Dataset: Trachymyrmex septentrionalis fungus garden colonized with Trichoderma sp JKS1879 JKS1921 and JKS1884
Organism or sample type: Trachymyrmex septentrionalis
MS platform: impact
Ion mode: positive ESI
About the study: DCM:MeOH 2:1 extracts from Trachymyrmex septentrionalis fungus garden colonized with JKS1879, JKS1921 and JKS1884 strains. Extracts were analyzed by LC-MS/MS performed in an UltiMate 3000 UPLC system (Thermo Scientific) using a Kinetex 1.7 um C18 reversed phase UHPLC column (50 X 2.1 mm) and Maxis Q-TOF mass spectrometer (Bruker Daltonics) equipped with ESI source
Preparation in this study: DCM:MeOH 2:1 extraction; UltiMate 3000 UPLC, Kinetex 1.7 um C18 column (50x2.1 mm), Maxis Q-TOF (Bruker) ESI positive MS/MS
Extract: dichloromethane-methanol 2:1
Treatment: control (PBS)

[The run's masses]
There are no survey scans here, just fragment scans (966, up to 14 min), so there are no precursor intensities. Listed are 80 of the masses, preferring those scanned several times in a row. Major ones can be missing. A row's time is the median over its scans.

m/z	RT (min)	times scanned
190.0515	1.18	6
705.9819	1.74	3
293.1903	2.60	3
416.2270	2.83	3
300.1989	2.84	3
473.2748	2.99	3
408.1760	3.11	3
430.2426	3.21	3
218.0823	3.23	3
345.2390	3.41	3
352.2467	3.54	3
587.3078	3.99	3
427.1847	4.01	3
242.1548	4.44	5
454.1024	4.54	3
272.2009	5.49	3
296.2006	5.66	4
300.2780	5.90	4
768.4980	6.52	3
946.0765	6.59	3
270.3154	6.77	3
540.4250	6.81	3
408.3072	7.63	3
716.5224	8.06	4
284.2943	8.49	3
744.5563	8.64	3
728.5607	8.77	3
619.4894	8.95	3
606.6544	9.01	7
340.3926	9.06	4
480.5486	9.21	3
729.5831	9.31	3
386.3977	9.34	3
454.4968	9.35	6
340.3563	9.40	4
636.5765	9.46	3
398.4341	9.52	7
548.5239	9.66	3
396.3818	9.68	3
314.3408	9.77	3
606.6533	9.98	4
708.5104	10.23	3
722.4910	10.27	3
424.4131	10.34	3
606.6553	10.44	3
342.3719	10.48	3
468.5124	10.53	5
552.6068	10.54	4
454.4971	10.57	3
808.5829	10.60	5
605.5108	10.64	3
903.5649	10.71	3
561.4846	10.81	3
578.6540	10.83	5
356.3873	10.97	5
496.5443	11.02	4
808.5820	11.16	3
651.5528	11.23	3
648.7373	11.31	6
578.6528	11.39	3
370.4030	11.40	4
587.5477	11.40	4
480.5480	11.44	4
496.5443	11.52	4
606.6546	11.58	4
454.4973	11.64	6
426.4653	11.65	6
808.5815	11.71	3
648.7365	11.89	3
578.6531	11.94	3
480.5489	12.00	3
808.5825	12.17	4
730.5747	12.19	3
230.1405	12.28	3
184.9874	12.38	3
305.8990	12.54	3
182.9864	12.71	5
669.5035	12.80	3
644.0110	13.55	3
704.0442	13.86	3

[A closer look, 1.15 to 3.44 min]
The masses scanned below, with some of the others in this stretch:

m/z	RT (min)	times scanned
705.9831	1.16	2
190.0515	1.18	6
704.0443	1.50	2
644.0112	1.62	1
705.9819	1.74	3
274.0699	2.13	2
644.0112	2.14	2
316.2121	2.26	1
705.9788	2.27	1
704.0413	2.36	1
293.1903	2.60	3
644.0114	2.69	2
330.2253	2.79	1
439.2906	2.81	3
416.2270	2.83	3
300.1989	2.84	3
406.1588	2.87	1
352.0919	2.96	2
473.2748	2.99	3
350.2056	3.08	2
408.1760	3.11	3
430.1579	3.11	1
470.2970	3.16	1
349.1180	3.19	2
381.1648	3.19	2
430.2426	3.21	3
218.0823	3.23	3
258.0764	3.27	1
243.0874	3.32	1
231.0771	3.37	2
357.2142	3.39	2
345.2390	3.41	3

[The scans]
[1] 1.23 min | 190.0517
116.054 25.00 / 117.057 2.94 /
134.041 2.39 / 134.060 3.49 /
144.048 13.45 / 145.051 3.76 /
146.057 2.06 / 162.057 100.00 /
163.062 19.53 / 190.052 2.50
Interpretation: The ion is C7H12NO3S+. This scan alone may not settle the call.

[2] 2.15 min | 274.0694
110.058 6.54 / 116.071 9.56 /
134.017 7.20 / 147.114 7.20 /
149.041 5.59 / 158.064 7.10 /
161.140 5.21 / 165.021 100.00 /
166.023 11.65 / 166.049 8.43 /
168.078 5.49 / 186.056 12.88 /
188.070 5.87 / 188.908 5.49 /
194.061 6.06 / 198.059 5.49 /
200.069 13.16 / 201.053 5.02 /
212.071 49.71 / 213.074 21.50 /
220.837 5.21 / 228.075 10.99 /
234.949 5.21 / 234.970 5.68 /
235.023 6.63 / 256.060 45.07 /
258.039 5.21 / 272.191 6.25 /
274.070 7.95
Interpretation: Ion C14H12NO5+, likely [M+H]+ of C14H11NO5; structure open. Confidence 0.81.
Annotated peaks:
- 166.049: C8H8NO3+ (C6H4O2 lost)
- 186.056: C11H8NO2+ (C3H4O3 lost)
- 194.061: C13H8NO+ (CH4O4 lost)
- 212.071: C13H10NO2+ (CH2O3 lost)
- 256.060: C14H10NO4+ (H2O lost)
- 258.039: C13H8NO5+ (CH4 lost)
- 274.070: C14H12NO5+ (precursor)

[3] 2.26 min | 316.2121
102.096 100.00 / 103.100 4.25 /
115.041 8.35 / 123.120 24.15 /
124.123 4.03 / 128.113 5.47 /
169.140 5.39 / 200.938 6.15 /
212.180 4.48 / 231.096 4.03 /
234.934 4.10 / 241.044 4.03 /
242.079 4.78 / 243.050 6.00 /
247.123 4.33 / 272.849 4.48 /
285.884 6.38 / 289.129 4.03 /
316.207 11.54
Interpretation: Ion formula probably C16H30NO5+. This scan alone may not settle the call. Much of the strong signal is not assigned to this ion.

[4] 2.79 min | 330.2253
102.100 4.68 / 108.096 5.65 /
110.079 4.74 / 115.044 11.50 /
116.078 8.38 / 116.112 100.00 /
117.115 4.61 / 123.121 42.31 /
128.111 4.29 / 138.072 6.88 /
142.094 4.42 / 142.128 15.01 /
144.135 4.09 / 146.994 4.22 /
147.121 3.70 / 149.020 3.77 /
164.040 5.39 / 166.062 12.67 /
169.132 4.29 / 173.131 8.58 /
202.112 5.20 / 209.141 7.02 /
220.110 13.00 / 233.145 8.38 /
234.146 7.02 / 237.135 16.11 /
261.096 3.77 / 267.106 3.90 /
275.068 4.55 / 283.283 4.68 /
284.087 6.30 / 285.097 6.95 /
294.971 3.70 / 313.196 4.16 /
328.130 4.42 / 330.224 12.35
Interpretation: Ion formula probably C17H32NO5+. This scan alone may not settle the call. Much of the strong signal is not assigned to this ion.

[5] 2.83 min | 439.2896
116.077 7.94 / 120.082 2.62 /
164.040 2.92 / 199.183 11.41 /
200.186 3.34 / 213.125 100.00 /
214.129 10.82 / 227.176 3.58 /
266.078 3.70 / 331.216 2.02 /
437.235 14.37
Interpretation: Tentatively CCC(C)C(N)C(=O)NC(CC(C)C)C(=O)N1CCCC1C(=O)N1CCCC1C(=O)O or a related isomer (C22H38N4O5, [M+H]+). Confidence 0.51. Class: Polypeptides.
Ranked candidates for C22H38N4O5 [M+H]+:
- CCC(C)C(N)C(=O)NC(CC(C)C)C(=O)N1CCCC1C(=O)N1CCCC1C(=O)O, p=0.15
- CCC(C)C(NC(=O)C(N)CC(C)C)C(=O)N1CCCC1C(=O)N1CCCC1C(=O)O (in silico), p=0.06
- CC(C)CC(N)C(=O)NC(CC(C)C)C(=O)N1CCCC1C(=O)N1CCCC1C(=O)O (in silico), p=0.05
- CCC(C)C(N)C(=O)NC(C(=O)N1CCCC1C(=O)N1CCCC1C(=O)O)C(C)CC (in silico), p=0.04
- not listed, p=0.70
Annotated peaks:
- 199.183: C11H23N2O+
- 213.125: C10H17N2O3+

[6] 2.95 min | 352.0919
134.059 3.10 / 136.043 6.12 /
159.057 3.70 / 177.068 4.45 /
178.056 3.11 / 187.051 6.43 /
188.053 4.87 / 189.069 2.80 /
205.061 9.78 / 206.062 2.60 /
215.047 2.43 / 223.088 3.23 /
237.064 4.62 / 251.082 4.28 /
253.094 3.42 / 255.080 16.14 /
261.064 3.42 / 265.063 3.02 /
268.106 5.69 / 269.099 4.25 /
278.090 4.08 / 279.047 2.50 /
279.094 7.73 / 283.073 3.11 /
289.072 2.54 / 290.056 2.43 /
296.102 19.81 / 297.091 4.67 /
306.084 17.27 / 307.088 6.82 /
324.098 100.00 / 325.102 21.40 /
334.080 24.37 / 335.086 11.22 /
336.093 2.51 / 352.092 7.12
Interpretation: Candidate ion formulas, none certain: C19H12F2N3O2+, score 0.71. The first would be C19H11F2N3O2 as [M+H]+. Under C19H12F2N3O2+: fragments: 334.080 C19H10F2N3O+, 324.098 C18H12F2N3O+, 306.084 C18H10F2N3+, 296.102 C17H12F2N3+, 279.094 C17H12FN2O+, 251.082 C15H11N2O2+, 187.051 C10H7N2O2+, 177.068 C9H9N2O2+. Precursor loses CO to 324.098.

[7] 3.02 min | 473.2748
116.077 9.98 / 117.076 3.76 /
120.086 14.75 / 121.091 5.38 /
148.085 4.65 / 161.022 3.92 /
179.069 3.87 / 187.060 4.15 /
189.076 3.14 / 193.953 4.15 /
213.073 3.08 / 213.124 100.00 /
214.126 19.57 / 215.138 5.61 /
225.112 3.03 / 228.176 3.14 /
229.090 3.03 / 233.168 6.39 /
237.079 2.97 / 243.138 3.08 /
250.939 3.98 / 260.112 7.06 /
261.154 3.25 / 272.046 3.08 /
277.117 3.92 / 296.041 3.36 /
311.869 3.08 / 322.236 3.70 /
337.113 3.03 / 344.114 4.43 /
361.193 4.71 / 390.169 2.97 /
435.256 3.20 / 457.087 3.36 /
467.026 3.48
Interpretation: Ion C25H37N4O5+, likely [M+H]+ of C25H36N4O5; structure open. Confidence 0.92. Class: Polypeptides.
Ranked candidates for C25H36N4O5 [M+H]+:
- Ile-Phe-Pro-Pro, CCC(C)C(N)C(=O)NC(Cc1ccccc1)C(=O)N1CCCC1C(=O)N1CCCC1C(=O)O, p=0.11
- CCC(C)C(NC(=O)C(N)Cc1ccccc1)C(=O)N1CCCC1C(=O)N1CCCC1C(=O)O (in silico), p=0.11
- CC(C)CC(NC(=O)C(N)Cc1ccccc1)C(=O)N1CCCC1C(=O)N1CCCC1C(=O)O (in silico), p=0.09
- not listed, p=0.69
Annotated peaks:
- 213.124: C10H17N2O3+
- 233.168: C14H21N2O+
- 361.193: C23H25N2O2+

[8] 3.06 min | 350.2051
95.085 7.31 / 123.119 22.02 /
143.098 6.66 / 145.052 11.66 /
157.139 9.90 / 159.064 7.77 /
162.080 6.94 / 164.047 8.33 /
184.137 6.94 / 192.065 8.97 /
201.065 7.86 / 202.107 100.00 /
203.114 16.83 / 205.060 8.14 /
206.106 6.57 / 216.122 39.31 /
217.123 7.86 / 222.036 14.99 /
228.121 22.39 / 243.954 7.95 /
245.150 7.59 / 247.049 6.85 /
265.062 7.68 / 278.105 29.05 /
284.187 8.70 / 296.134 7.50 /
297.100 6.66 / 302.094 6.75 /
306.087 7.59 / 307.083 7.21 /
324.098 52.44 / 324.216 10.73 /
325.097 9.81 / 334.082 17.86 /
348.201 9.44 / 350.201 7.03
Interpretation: Ion formula probably C18H28N3O4+. This scan alone may not settle the call.

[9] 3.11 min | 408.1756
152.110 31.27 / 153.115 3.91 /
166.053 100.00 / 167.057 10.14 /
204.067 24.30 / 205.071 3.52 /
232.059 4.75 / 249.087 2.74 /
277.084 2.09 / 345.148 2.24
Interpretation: Ion formula probably C19H26N3O7+. Confidence 0.60.
Annotated peaks:
- 204.067: C11H10NO3+

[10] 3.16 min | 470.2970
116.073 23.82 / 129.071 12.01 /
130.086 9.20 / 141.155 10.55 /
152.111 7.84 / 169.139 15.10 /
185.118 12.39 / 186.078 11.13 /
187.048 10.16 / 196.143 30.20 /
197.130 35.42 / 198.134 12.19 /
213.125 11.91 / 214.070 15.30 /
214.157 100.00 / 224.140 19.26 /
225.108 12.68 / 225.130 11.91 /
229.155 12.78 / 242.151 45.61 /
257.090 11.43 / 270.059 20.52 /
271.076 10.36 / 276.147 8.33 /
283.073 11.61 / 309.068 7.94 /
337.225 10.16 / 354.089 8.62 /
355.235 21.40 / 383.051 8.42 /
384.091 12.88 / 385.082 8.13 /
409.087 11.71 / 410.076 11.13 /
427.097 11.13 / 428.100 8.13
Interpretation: Ion formula probably C22H40N5O6+. Confidence 0.57.
Ranked candidates for C22H39N5O6 [M+H]+:
- Gln-Leu-Leu-Pro, CC(C)CC(NC(=O)C(N)CCC(N)=O)C(=O)NC(CC(C)C)C(=O)N1CCCC1C(=O)O, p=0.22
- not listed, p=0.78
Annotated peaks:
- 129.071: C10H9+
- 185.118: C10H17O3+
- 187.048: C5H7N4O4+
- 196.143: C5H18N5O3+
- 197.130: C10H17N2O2+
- 213.125: C10H17N2O3+
- 214.157: C10H20N3O2+
- 224.140: C11H18N3O2+
- 225.130: C16H17O+
- 242.151: C11H20N3O3+
- 257.090: C9H13N4O5+
- 276.147: C12H22NO6+ (C10H18N4 lost)
- 337.225: C17H29N4O3+ (C5H11NO3 lost)
- 355.235: C17H31N4O4+ (C5H9NO2 lost)

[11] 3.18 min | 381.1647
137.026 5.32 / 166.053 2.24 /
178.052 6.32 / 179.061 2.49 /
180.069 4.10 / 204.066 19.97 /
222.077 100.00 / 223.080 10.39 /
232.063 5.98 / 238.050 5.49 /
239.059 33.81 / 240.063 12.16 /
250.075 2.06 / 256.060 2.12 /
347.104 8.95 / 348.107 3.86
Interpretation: Ion C18H25N2O7+, likely [M+H]+ of C18H24N2O7; structure open. Confidence 0.83. Class: Carboxylic acids and derivatives.
Annotated peaks:
- 178.052: C9H8NO3+
- 204.066: C11H10NO3+ (C7H15NO4 lost)
- 222.077: C11H12NO4+ (C7H13NO3 lost)
- 232.063: C12H10NO4+ (C6H15NO3 lost)

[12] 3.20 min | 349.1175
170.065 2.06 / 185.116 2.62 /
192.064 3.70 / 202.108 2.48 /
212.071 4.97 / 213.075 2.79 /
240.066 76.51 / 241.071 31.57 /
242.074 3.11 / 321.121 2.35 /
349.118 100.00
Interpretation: Ion C20H17N2O4+, likely [M+H]+ of C20H16N2O4; structure open. This scan alone may not settle the call. Confidence 0.87.
Ranked candidates for C20H16N2O4 [M+H]+:
- bis(4-aminophenyl) benzene-1,4-dicarboxylate, Nc1ccc(OC(=O)c2ccc(C(=O)Oc3ccc(N)cc3)cc2)cc1, p=0.28
- not listed, p=0.72
Annotated peaks:
- 212.071: C13H10NO2+ (C7H7NO2 lost)
- 240.066: C14H10NO3+ (C6H7NO lost)
- 349.118: C20H17N2O4+ (precursor)

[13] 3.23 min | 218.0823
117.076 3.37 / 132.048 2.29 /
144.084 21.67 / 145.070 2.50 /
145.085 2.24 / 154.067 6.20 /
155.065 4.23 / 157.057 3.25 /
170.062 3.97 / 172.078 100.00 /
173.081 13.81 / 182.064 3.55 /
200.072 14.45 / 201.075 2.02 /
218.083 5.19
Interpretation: Ion C12H12NO3+, likely [M+H]+ of C12H11NO3; structure open. Confidence 0.94.
Annotated peaks:
- 154.067: C11H8N+ (CH2O2 + H2O lost)
- 172.078: C11H10NO+ (CH2O2 lost)
- 200.072: C12H10NO2+ (H2O lost)
- 218.083: C12H12NO3+ (precursor)

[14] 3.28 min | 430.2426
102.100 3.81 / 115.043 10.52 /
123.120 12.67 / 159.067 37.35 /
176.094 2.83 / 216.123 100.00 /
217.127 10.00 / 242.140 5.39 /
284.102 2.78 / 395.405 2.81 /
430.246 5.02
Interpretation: Likely COC(=O)CCC(=O)OCCN1C(C)(C)CC(OC(=O)CCC(=O)OC)CC1(C)C (C21H35NO8, [M+H]+). Confidence 0.76. Class: Carboxylic acids and derivatives.
Ranked candidates for C21H35NO8 [M+H]+:
- COC(=O)CCC(=O)OCCN1C(C)(C)CC(OC(=O)CCC(=O)OC)CC1(C)C, p=0.76
- not listed, p=0.24
Annotated peaks:
- 159.067: C7H11O4+ (piece *CCOC(=O)CCC(=O)OC)
- 216.123: C10H18NO4+
- 242.140: C12H20NO4+ (C9H16O4 lost)
- 430.246: C21H36NO8+ (precursor)

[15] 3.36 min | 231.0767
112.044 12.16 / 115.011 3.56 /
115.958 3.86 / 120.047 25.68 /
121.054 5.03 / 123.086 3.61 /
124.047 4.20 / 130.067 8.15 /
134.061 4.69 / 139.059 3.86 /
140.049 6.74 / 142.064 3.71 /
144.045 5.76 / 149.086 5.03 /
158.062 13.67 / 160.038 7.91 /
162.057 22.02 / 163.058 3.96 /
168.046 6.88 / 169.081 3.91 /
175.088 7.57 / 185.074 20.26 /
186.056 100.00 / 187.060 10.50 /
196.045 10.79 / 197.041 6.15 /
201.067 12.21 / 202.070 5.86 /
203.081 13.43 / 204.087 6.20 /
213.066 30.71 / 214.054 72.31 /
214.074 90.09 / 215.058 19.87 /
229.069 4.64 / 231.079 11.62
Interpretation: Ion C12H11N2O3+, likely [M+H]+ of C12H10N2O3; structure open. Confidence 0.93.
Ranked candidates for C12H10N2O3 [M+H]+:
- 2-amino-5-(2-hydroxyanilino)cyclohexa-2,5-diene-1,4-dione, NC1=CC(=O)C(Nc2ccccc2O)=CC1=O, p=0.18
- 4,6-diaminodibenzofuran-2,8-diol, Nc1cc(O)cc2c1oc1c(N)cc(O)cc12, p=0.07
- 2-amino-5-(3-hydroxyanilino)cyclohexa-2,5-diene-1,4-dione, NC1=CC(=O)C(Nc2cccc(O)c2)=CC1=O, p=0.06
- 2,8-diaminodibenzofuran-4,6-diol, Nc1cc(O)c2oc3c(O)cc(N)cc3c2c1, p=0.04
- not listed, p=0.65
Annotated peaks:
- 130.067: C9H8N+ (C3H3NO3 lost)
- 134.061: C8H8NO+ (C4H3NO2 lost)
- 140.049: C10H6N+ (C2H5NO3 lost)
- 144.045: C9H6NO+ (C3H5NO2 lost)
- 158.062: C10H8NO+ (C2H3NO2 lost)
- 162.057: C9H8NO2+ (C3H3NO lost)
- 168.046: C11H6NO+ (CH5NO2 lost)
- 175.088: C10H11N2O+ (C2O2 lost)
- 186.056: C11H8NO2+ (CH3NO lost)
- 201.067: C11H9N2O2+ (CH2O lost)
- 203.081: C11H11N2O2+ (CO lost)
- 213.066: C12H9N2O2+ (H2O lost)
- 231.079: C12H11N2O3+ (precursor)

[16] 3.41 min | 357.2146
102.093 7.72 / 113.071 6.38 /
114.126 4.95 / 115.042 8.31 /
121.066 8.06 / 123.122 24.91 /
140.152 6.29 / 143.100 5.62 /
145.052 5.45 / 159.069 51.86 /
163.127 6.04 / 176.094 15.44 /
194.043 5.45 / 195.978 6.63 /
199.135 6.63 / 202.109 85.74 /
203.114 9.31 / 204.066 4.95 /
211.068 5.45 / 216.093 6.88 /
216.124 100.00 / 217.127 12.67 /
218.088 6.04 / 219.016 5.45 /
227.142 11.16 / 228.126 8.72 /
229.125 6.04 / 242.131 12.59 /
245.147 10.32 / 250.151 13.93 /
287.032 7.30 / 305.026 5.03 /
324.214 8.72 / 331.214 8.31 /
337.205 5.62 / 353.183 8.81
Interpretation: Likely magnesium adduct ion: MgC17H34N2O2Cl+. Confidence 0.51.

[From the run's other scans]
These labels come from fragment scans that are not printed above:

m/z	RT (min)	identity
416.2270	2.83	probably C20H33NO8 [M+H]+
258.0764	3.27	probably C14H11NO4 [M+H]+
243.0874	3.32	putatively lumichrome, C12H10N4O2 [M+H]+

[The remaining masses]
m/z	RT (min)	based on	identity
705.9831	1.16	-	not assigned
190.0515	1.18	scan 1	probably C7H12NO3S+
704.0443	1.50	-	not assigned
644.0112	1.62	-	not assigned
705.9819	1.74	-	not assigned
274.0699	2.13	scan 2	probably C14H11NO5 [M+H]+
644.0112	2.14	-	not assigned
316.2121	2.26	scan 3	tentatively C16H30NO5+ (the spectrum may be mixed)
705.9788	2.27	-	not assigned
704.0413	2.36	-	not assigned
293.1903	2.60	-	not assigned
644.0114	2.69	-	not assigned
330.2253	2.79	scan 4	tentatively C17H32NO5+ (the spectrum may be mixed)
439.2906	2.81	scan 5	tentatively CCC(C)C(N)C(=O)NC(CC(C)C)C(=O)N1CCCC1C(=O)N1CCCC1C(=O)O or an isomer, C22H38N4O5 [M+H]+
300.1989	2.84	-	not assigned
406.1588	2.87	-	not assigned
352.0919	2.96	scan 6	not assigned
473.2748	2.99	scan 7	probably C25H36N4O5 [M+H]+
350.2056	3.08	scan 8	tentatively C18H28N3O4+
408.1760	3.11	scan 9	tentatively C19H26N3O7+
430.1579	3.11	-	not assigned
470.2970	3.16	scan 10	tentatively C22H40N5O6+
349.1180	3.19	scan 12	probably C20H16N2O4 [M+H]+
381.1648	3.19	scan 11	probably C18H24N2O7 [M+H]+
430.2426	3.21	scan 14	likely COC(=O)CCC(=O)OCCN1C(C)(C)CC(OC(=O)CCC(=O)OC)CC1(C)C, C21H35NO8 [M+H]+, usually a lab contaminant
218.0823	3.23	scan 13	probably C12H11NO3 [M+H]+
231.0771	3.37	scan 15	probably C12H10N2O3 [M+H]+
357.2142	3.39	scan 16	probably a magnesium adduct ion
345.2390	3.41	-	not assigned